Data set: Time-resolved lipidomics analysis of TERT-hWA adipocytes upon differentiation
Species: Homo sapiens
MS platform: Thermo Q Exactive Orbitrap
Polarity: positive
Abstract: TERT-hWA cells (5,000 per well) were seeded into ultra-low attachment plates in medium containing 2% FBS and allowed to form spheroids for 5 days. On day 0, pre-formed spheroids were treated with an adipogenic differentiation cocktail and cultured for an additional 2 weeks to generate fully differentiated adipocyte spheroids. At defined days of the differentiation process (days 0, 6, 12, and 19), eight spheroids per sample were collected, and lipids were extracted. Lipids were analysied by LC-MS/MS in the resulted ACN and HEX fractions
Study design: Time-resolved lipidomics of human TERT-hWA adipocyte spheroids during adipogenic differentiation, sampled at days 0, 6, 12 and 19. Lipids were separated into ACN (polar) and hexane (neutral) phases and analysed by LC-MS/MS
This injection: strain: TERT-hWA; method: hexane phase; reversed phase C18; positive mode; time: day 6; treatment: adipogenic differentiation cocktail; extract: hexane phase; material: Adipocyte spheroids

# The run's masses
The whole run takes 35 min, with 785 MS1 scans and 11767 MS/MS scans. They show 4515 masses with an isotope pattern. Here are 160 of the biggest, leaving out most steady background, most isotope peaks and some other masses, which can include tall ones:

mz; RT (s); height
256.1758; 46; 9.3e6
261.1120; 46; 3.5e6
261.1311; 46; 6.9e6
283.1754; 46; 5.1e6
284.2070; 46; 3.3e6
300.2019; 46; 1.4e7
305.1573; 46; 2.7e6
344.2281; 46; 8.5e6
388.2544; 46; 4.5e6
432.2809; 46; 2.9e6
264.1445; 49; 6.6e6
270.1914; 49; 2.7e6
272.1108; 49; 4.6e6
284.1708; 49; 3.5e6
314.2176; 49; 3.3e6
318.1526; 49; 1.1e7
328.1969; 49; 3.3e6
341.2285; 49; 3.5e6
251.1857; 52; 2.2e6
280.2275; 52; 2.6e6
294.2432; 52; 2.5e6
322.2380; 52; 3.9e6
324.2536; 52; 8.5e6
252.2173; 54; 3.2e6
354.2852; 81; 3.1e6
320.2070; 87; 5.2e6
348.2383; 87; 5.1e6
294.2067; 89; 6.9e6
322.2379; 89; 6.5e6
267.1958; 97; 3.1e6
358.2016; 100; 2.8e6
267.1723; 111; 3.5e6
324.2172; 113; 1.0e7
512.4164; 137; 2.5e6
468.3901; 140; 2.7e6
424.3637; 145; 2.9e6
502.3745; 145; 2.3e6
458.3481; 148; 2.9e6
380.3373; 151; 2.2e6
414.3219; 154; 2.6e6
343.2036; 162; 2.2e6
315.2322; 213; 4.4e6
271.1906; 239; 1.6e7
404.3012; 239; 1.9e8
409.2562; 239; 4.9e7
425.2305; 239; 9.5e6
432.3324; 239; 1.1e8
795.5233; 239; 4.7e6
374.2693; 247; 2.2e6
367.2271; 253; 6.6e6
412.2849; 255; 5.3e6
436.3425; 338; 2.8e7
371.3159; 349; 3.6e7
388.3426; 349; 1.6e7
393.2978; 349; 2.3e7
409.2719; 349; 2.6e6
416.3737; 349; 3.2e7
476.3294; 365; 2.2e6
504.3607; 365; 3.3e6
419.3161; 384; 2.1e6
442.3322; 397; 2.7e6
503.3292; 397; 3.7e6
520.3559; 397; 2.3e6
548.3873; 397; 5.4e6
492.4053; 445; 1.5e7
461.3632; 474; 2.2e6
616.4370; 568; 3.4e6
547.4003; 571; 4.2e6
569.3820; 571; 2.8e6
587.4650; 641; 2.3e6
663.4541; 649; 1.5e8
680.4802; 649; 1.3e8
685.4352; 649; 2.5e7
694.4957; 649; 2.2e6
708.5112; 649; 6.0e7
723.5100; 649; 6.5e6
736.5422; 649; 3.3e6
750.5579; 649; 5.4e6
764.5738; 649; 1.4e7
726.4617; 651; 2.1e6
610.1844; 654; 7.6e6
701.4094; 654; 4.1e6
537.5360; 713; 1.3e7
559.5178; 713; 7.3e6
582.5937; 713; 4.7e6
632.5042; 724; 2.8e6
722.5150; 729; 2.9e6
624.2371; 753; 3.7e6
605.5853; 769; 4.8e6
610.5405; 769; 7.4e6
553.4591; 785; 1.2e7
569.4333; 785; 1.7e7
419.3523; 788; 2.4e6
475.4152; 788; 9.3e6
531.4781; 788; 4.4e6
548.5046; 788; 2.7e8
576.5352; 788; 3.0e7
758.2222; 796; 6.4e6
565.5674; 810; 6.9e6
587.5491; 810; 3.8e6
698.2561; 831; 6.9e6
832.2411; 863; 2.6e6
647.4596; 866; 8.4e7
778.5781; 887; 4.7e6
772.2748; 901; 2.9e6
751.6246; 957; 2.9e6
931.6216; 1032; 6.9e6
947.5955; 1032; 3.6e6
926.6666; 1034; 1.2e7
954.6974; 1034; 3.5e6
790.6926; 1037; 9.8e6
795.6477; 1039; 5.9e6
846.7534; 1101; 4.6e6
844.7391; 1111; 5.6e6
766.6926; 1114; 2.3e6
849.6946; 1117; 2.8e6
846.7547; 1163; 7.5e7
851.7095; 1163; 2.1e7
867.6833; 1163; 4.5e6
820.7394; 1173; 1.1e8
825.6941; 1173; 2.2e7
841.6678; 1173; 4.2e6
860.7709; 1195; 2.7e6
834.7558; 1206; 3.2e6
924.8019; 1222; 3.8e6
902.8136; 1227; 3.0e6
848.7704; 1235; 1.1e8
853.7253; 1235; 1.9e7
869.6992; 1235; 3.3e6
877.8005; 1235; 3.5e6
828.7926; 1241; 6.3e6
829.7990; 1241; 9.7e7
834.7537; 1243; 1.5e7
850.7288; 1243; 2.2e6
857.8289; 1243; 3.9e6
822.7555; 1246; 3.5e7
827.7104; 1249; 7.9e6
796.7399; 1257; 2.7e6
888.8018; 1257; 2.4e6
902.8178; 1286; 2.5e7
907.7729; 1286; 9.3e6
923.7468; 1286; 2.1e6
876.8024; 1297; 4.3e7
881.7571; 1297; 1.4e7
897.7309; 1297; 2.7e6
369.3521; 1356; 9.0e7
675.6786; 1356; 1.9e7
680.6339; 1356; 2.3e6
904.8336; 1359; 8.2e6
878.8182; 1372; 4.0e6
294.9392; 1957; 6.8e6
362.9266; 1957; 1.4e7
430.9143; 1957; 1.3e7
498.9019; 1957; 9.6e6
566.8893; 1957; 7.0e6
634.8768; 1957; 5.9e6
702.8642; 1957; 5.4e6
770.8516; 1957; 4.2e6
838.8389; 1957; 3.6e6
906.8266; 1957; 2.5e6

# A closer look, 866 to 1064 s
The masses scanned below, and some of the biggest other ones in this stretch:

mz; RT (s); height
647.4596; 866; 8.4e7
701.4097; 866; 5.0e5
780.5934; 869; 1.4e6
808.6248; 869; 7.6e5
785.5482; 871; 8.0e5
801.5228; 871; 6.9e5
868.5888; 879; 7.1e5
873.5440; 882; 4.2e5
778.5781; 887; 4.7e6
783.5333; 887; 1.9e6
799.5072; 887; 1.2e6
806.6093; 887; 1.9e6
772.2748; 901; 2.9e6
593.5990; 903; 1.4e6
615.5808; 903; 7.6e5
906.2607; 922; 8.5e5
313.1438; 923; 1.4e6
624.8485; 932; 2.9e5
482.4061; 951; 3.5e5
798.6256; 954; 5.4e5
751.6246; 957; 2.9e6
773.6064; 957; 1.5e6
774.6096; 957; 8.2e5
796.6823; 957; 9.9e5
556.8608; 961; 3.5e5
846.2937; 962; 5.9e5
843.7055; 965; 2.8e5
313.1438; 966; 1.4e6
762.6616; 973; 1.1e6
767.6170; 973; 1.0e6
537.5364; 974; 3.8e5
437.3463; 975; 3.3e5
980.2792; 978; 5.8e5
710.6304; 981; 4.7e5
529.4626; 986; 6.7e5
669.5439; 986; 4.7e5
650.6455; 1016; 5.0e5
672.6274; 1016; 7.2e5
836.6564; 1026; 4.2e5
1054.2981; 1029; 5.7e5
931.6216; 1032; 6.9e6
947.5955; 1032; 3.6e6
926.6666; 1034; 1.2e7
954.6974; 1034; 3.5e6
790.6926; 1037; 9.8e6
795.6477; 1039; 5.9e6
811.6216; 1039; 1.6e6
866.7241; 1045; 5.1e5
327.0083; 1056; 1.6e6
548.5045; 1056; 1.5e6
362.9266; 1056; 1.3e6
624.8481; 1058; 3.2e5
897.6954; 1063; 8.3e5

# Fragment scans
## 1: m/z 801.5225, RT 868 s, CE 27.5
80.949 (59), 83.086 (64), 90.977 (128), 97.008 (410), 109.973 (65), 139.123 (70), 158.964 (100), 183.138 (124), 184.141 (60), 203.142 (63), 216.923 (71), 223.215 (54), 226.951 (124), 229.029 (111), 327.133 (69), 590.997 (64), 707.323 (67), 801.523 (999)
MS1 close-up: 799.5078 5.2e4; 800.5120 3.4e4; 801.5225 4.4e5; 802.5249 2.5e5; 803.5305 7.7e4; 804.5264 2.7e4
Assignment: Low-mass fragments fit 139.123 C8H15N2+, 83.086 C6H11+. No confident formula. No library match.

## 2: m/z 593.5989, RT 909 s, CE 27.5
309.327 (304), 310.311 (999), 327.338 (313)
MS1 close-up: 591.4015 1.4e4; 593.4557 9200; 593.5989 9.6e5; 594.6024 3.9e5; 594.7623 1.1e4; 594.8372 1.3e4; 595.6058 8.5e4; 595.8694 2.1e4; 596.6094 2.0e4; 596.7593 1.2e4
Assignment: Likely CCCCCCCCCCCCCCCCCC(=O)NCCNC(=O)CCCCCCCCCCCCCCCCC or a close isomer (C38H76N2O2, [M+H]+). Confidence 0.75. Class: Fatty Acyls.
Fragment ions:
- 309.327: C20H41N2+
- 310.311: C20H40NO+
- 327.338: C20H43N2O+

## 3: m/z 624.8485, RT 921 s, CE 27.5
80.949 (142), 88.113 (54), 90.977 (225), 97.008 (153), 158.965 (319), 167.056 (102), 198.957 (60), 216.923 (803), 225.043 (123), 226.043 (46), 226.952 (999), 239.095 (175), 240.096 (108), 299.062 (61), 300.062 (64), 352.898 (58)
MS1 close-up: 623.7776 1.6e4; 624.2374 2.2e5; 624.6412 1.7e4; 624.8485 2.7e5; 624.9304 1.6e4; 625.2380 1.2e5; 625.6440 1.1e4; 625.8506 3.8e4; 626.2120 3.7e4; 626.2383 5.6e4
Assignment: Reads as inorganic or metal-containing ion. Confidence 0.80.

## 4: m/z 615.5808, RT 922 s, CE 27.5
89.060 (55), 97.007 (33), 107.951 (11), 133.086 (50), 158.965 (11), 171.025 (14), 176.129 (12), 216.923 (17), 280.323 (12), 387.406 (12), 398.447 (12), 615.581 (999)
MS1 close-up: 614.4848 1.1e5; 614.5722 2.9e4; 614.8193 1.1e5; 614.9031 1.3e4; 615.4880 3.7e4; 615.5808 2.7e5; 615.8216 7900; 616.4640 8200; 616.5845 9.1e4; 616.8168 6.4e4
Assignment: This mass peaks at the same time as that of scan 2, and together they fit one molecule, C38H76N2O2, as [M+H]+ there and [M+Na]+ here. The ion is then C38H76N2NaO2+.

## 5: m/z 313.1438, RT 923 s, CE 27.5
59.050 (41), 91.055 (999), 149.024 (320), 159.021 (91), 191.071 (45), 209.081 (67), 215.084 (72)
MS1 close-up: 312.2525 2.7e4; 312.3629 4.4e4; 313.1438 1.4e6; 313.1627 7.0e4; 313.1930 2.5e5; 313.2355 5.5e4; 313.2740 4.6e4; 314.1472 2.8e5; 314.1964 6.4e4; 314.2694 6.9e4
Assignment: Likely Benzyl butyl phthalate, CCCCOC(=O)c1ccccc1C(=O)OCc1ccccc1 or a close isomer (C19H20O4, [M+H]+). Confidence 0.83. Class: Benzene and substituted derivatives.
Fragment ions:
- 59.050: C3H7O+
- 91.055: C7H7+
- 149.024: C8H5O3+
- 191.071: C11H11O3+
- 209.081: C11H13O4+

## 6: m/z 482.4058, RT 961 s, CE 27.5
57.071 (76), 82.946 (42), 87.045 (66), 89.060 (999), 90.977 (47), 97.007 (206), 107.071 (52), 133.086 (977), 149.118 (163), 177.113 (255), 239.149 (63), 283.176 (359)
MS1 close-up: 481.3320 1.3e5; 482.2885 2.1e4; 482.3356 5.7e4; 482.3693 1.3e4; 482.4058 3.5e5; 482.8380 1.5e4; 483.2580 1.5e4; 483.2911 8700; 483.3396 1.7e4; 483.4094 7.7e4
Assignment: C25H56NO7+; most likely C25H52O7 as [M+NH4]+. No structure assigned. Confidence 0.89.
Fragment ions:
- 57.071: C4H9+
- 87.045: C4H7O2+
- 107.071: C4H11O3+
- 149.118: C7H17O3+
- 239.149: C10H23O6+
- 283.176: C12H27O7+
Candidates for C25H52O7 [M+NH4]+, with the chance of each:
- CCCCCCCCCCCCCOCCOCCOCCOCCOCCOCCO, p=0.27
- CCCCCCCCCCCC(C)OCCOCCOCCOCCOCCOCCO (in silico), p=0.08
- other, p=0.65

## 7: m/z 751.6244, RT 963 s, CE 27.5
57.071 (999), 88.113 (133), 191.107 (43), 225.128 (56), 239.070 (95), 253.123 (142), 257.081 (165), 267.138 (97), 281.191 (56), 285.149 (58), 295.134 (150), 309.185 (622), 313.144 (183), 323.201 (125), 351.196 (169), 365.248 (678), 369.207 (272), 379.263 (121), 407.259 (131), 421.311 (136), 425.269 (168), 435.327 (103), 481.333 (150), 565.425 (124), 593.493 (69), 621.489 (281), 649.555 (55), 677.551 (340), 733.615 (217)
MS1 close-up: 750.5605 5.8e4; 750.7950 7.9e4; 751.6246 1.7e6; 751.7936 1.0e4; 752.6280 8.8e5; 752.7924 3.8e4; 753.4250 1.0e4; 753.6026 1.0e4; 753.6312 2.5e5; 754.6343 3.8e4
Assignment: Best ion formula, uncertain: C49H83O5+. Confidence 0.81.
Fragment ions:
- 57.071: C4H9+
- 191.107: C12H15O2+
- 225.128: C16H17O+
- 239.070: C15H11O3+
- 253.123: C17H17O2+
- 257.081: C15H13O4+
- 267.138: C18H19O2+
- 281.191: C20H25O+
- 285.149: C18H21O3+
- 295.134: C19H19O3+
- 309.185: C21H25O2+
- 313.144: C19H21O4+
- 323.201: C22H27O2+
- 351.196: C23H27O3+
- 365.248: C25H33O2+
- 369.207: C23H29O4+
- 379.263: C26H35O2+
- 407.259: C27H35O3+
- 421.311: C29H41O2+
- 425.269: C27H37O4+
- 435.327: C30H43O2+
- 481.333: C31H45O4+
- 565.425: C37H57O4+
- 593.493: C40H65O3+
- 621.489: C41H65O4+
- 677.551: C45H73O4+
- 733.615: C49H81O4+

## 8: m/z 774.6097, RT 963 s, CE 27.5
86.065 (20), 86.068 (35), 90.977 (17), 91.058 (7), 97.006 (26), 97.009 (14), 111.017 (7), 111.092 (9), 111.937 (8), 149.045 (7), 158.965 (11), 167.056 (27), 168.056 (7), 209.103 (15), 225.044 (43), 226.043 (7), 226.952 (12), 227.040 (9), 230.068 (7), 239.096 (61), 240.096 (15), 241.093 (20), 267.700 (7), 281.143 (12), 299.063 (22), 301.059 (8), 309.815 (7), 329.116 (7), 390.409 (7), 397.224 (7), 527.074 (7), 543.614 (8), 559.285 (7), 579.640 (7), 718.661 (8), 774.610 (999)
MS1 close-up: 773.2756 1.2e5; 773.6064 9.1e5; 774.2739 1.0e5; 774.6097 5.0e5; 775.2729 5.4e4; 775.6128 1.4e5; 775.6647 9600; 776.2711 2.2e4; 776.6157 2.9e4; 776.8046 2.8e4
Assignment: Low-mass fragments fit 168.056 C10H6N3+, 149.045 C5H9O5+, 111.092 C6H11N2+. No confident formula. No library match.

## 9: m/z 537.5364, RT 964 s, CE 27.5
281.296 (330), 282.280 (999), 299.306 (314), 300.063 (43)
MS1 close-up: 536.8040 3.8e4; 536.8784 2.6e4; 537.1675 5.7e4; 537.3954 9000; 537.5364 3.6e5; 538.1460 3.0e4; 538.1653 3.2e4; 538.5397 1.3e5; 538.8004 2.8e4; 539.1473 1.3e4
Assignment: Likely N-[2-(hexadecanoylamino)ethyl]hexadecanamide, CCCCCCCCCCCCCCCC(=O)NCCNC(=O)CCCCCCCCCCCCCCC or a close isomer (C34H68N2O2, [M+H]+). Confidence 0.73. Class: Fatty Acyls.
Fragment ions:
- 281.296: C18H37N2+
- 282.280: C18H36NO+
- 299.306: C18H39N2O+

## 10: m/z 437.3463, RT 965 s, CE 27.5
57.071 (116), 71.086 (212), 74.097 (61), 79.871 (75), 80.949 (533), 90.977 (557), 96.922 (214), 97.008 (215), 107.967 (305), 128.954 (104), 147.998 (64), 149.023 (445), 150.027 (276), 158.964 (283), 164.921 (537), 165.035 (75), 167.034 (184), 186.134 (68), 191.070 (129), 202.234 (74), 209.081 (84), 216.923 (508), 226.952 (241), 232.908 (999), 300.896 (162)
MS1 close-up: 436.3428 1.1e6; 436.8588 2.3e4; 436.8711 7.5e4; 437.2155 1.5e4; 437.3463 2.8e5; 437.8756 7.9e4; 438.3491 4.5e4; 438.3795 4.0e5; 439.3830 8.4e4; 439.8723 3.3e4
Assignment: Composition C26H46NO4+; not identified further. What was isolated is the M+1 isotope of that ion.

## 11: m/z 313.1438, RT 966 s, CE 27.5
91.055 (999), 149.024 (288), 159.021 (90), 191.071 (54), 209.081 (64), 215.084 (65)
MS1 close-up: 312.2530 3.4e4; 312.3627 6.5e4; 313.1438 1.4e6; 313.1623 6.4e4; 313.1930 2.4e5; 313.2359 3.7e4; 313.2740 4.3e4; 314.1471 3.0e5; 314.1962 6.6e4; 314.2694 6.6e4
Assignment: Likely Benzyl butyl phthalate, CCCCOC(=O)c1ccccc1C(=O)OCc1ccccc1 or a close isomer (C19H20O4, [M+H]+). Confidence 0.83. Class: Benzene and substituted derivatives.
Fragment ions:
- 91.055: C7H7+
- 149.024: C8H5O3+
- 191.071: C11H11O3+
- 209.081: C11H13O4+

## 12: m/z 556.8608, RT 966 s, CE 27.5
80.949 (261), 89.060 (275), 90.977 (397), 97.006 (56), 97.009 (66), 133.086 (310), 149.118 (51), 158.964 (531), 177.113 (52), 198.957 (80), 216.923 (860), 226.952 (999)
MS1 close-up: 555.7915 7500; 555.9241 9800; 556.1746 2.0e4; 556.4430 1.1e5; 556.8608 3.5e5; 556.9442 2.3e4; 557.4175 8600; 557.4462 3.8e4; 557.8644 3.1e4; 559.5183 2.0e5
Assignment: Reads as inorganic or metal-containing ion. Confidence 0.80.

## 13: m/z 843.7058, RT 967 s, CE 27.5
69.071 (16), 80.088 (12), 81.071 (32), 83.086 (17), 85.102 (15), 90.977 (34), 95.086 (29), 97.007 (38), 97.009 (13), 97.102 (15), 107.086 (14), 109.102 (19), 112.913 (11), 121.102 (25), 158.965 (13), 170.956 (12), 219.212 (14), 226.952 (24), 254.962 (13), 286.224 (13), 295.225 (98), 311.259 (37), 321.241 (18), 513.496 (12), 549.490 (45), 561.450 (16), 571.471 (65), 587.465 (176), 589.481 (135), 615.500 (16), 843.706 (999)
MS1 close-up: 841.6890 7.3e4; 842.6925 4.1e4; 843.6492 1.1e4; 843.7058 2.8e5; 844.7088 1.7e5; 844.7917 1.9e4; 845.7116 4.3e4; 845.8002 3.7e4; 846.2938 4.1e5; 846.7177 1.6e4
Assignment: Best ion formula, uncertain: C51H96NaO7+.
Fragment ions:
- 69.071: C5H9+
- 81.071: C6H9+
- 83.086: C6H11+
- 85.102: C6H13+
- 95.086: C7H11+
- 97.102: C7H13+
- 107.086: C8H11+
- 109.102: C8H13+
- 121.102: C9H13+
- 219.212: C16H27+
- 295.225: C16H32NaO3+
- 311.259: C19H35O3+
- 321.241: C18H34NaO3+
- 549.490: C35H65O4+
- 561.450: C33H62NaO5+
- 571.471: C35H64NaO4+
- 587.465: C35H64NaO5+
- 589.481: C35H66NaO5+
- 843.706: C51H96NaO7+ precursor

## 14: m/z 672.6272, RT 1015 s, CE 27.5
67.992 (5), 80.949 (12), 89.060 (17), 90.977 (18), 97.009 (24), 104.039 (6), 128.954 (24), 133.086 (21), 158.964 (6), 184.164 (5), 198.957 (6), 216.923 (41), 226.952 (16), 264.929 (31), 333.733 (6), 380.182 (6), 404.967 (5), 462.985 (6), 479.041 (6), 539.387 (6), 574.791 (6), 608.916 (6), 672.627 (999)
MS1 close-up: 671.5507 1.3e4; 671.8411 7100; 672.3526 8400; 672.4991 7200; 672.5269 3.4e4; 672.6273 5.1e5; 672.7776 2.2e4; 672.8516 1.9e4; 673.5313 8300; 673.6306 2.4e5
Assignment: Composition C42H83NNaO3+; not identified further. This ion alone may not settle the call.

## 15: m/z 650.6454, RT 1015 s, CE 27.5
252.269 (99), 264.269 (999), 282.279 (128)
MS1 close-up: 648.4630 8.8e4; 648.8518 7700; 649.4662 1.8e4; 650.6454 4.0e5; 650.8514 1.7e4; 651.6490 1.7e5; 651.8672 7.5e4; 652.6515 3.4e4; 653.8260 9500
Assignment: Level 3: Cer 18:1;O2/24:0 | C42H83NO3 | [M+H]+.
Fragment ions:
- 252.269: C17H34N+
- 264.269: C18H34N+
- 282.279: C18H36NO+

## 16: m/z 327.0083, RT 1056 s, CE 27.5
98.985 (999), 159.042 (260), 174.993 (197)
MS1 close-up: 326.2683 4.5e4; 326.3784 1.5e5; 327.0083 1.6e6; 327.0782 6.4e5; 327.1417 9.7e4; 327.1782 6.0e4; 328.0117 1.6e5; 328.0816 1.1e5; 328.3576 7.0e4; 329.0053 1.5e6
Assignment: Best ion formula, uncertain: C9H19Cl3O4P+.

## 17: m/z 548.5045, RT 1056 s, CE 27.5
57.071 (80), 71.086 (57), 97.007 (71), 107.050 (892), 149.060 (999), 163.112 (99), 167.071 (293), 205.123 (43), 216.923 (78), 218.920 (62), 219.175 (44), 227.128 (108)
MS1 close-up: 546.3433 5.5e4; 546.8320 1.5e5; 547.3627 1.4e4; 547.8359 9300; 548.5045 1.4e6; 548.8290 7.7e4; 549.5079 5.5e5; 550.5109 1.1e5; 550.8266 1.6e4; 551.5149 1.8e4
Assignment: Likely Irganox 1076, CCCCCCCCCCCCCCCCCCOC(=O)CCc1cc(C(C)(C)C)c(O)c(C(C)(C)C)c1 or a close isomer (C35H62O3, [M+NH4]+). Confidence 0.83. Class: Fatty Acyls.
Fragment ions:
- 57.071: C4H9+
- 71.086: C5H11+
- 107.050: C7H7O+
- 149.060: C9H9O2+
- 163.112: C11H15O+
- 167.071: C9H11O3+
- 205.123: C13H17O2+
- 219.175: C15H23O+

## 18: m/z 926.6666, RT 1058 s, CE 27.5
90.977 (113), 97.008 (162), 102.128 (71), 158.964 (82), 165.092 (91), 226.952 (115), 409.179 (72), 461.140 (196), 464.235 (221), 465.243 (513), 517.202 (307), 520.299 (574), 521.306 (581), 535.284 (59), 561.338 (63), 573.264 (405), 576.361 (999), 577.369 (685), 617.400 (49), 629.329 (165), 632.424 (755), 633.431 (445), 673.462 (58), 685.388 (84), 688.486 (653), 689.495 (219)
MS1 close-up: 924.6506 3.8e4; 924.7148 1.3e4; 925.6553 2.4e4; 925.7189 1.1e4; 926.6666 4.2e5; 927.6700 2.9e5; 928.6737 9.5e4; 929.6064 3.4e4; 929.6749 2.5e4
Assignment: Low-mass fragments fit 165.092 C10H13O2+, 102.128 C6H16N+. No confident formula. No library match.

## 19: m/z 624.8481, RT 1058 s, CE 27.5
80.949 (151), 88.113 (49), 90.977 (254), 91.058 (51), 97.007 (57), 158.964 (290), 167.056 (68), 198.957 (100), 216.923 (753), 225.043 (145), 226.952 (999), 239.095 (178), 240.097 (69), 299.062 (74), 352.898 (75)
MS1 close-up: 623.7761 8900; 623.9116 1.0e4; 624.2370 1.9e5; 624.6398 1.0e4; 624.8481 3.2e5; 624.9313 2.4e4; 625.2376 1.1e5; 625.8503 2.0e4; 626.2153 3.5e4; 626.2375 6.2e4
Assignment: Reads as inorganic or metal-containing ion. Confidence 0.80.

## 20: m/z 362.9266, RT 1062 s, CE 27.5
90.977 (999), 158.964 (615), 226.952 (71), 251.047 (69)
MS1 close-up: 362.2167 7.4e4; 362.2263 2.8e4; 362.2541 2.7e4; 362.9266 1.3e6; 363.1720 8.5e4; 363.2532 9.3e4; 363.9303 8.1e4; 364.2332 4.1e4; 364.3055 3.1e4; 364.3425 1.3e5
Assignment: Reads as salt cluster ion. Confidence 0.94.

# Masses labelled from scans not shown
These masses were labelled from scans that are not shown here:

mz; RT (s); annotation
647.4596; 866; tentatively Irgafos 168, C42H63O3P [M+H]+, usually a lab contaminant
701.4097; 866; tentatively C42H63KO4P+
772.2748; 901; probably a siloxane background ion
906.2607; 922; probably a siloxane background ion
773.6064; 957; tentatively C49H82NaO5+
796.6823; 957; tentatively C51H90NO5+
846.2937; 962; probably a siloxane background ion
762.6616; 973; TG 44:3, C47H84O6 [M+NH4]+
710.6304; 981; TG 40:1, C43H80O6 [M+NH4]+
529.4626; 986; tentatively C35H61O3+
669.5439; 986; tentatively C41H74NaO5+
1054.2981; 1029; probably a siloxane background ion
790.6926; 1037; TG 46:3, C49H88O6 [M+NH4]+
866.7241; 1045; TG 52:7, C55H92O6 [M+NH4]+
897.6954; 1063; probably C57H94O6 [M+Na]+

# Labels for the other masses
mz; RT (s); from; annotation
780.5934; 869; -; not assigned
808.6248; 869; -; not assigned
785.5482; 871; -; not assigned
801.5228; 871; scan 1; not assigned
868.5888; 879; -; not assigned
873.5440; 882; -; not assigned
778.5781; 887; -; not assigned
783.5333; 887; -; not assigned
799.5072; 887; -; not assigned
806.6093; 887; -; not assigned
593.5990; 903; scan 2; likely CCCCCCCCCCCCCCCCCC(=O)NCCNC(=O)CCCCCCCCCCCCCCCCC or an isomer, C38H76N2O2 [M+H]+, usually a lab contaminant
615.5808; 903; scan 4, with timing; probably [M+Na]+ of the molecule that gives 593.5990 (C38H76N2O2), usually a lab contaminant
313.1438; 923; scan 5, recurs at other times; likely Benzyl butyl phthalate or an isomer, C19H20O4 [M+H]+, usually a lab contaminant (perhaps background, or a peak's tail)
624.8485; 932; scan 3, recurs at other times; probably an inorganic or metal-containing ion (perhaps background, or a peak's tail)
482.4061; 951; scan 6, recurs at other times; probably C25H52O7 [M+NH4]+ (perhaps background, or a peak's tail)
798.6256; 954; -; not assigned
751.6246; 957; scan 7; tentatively C49H83O5+
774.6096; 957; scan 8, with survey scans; probably an isotope peak of 773.6064
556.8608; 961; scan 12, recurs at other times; probably an inorganic or metal-containing ion (perhaps background, or a peak's tail)
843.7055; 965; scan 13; tentatively C51H96NaO7+
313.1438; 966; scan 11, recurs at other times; likely Benzyl butyl phthalate or an isomer, C19H20O4 [M+H]+, usually a lab contaminant (perhaps background, or a peak's tail)
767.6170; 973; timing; probably [M+Na]+ of the molecule that gives 762.6616 (TG 44:3)
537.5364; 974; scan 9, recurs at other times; likely N-[2-(hexadecanoylamino)ethyl]hexadecanamide or an isomer, C34H68N2O2 [M+H]+, usually a lab contaminant (perhaps background, or a peak's tail)
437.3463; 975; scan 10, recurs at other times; perhaps an isotope peak of C26H46NO4+ (perhaps background, or a peak's tail)
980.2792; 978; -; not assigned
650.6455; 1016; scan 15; Cer 18:1;O2/24:0, C42H83NO3 [M+H]+
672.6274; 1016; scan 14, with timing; probably [M+Na]+ of the molecule that gives 650.6455 (Cer 18:1;O2/24:0)
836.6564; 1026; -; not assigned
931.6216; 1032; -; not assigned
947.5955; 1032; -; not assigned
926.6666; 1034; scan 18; not assigned
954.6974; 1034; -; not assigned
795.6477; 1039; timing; probably [M+Na]+ of the molecule that gives 790.6926 (TG 46:3)
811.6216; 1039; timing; probably [M+K]+ of the molecule that gives 790.6926 (TG 46:3)
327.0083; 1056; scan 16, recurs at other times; tentatively C9H19Cl3O4P+ (perhaps background, or a peak's tail)
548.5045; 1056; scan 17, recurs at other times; likely Irganox 1076 or an isomer, C35H62O3 [M+NH4]+, usually a lab contaminant (perhaps background, or a peak's tail)
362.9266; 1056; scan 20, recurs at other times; probably a salt cluster ion (perhaps background, or a peak's tail)
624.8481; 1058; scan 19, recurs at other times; probably an inorganic or metal-containing ion (perhaps background, or a peak's tail)

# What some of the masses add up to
- At 903 s, 2 masses probably come from one molecule, likely CCCCCCCCCCCCCCCCCC(=O)NCCNC(=O)CCCCCCCCCCCCCCCCC or an isomer (C38H76N2O2), usually a lab contaminant: 593.5990 [M+H]+ and 615.5808 [M+Na]+.
- At 973 s, 2 masses probably come from one molecule, TG 44:3 (C47H84O6): 762.6616 [M+NH4]+ and 767.6170 [M+Na]+.
- At 1016 s, 2 masses probably come from one molecule, Cer 18:1;O2/24:0 (C42H83NO3): 650.6455 [M+H]+ and 672.6274 [M+Na]+.
- At 1037 s, 3 masses probably come from one molecule, TG 46:3 (C49H88O6): 790.6926 [M+NH4]+, 795.6477 [M+Na]+ and 811.6216 [M+K]+.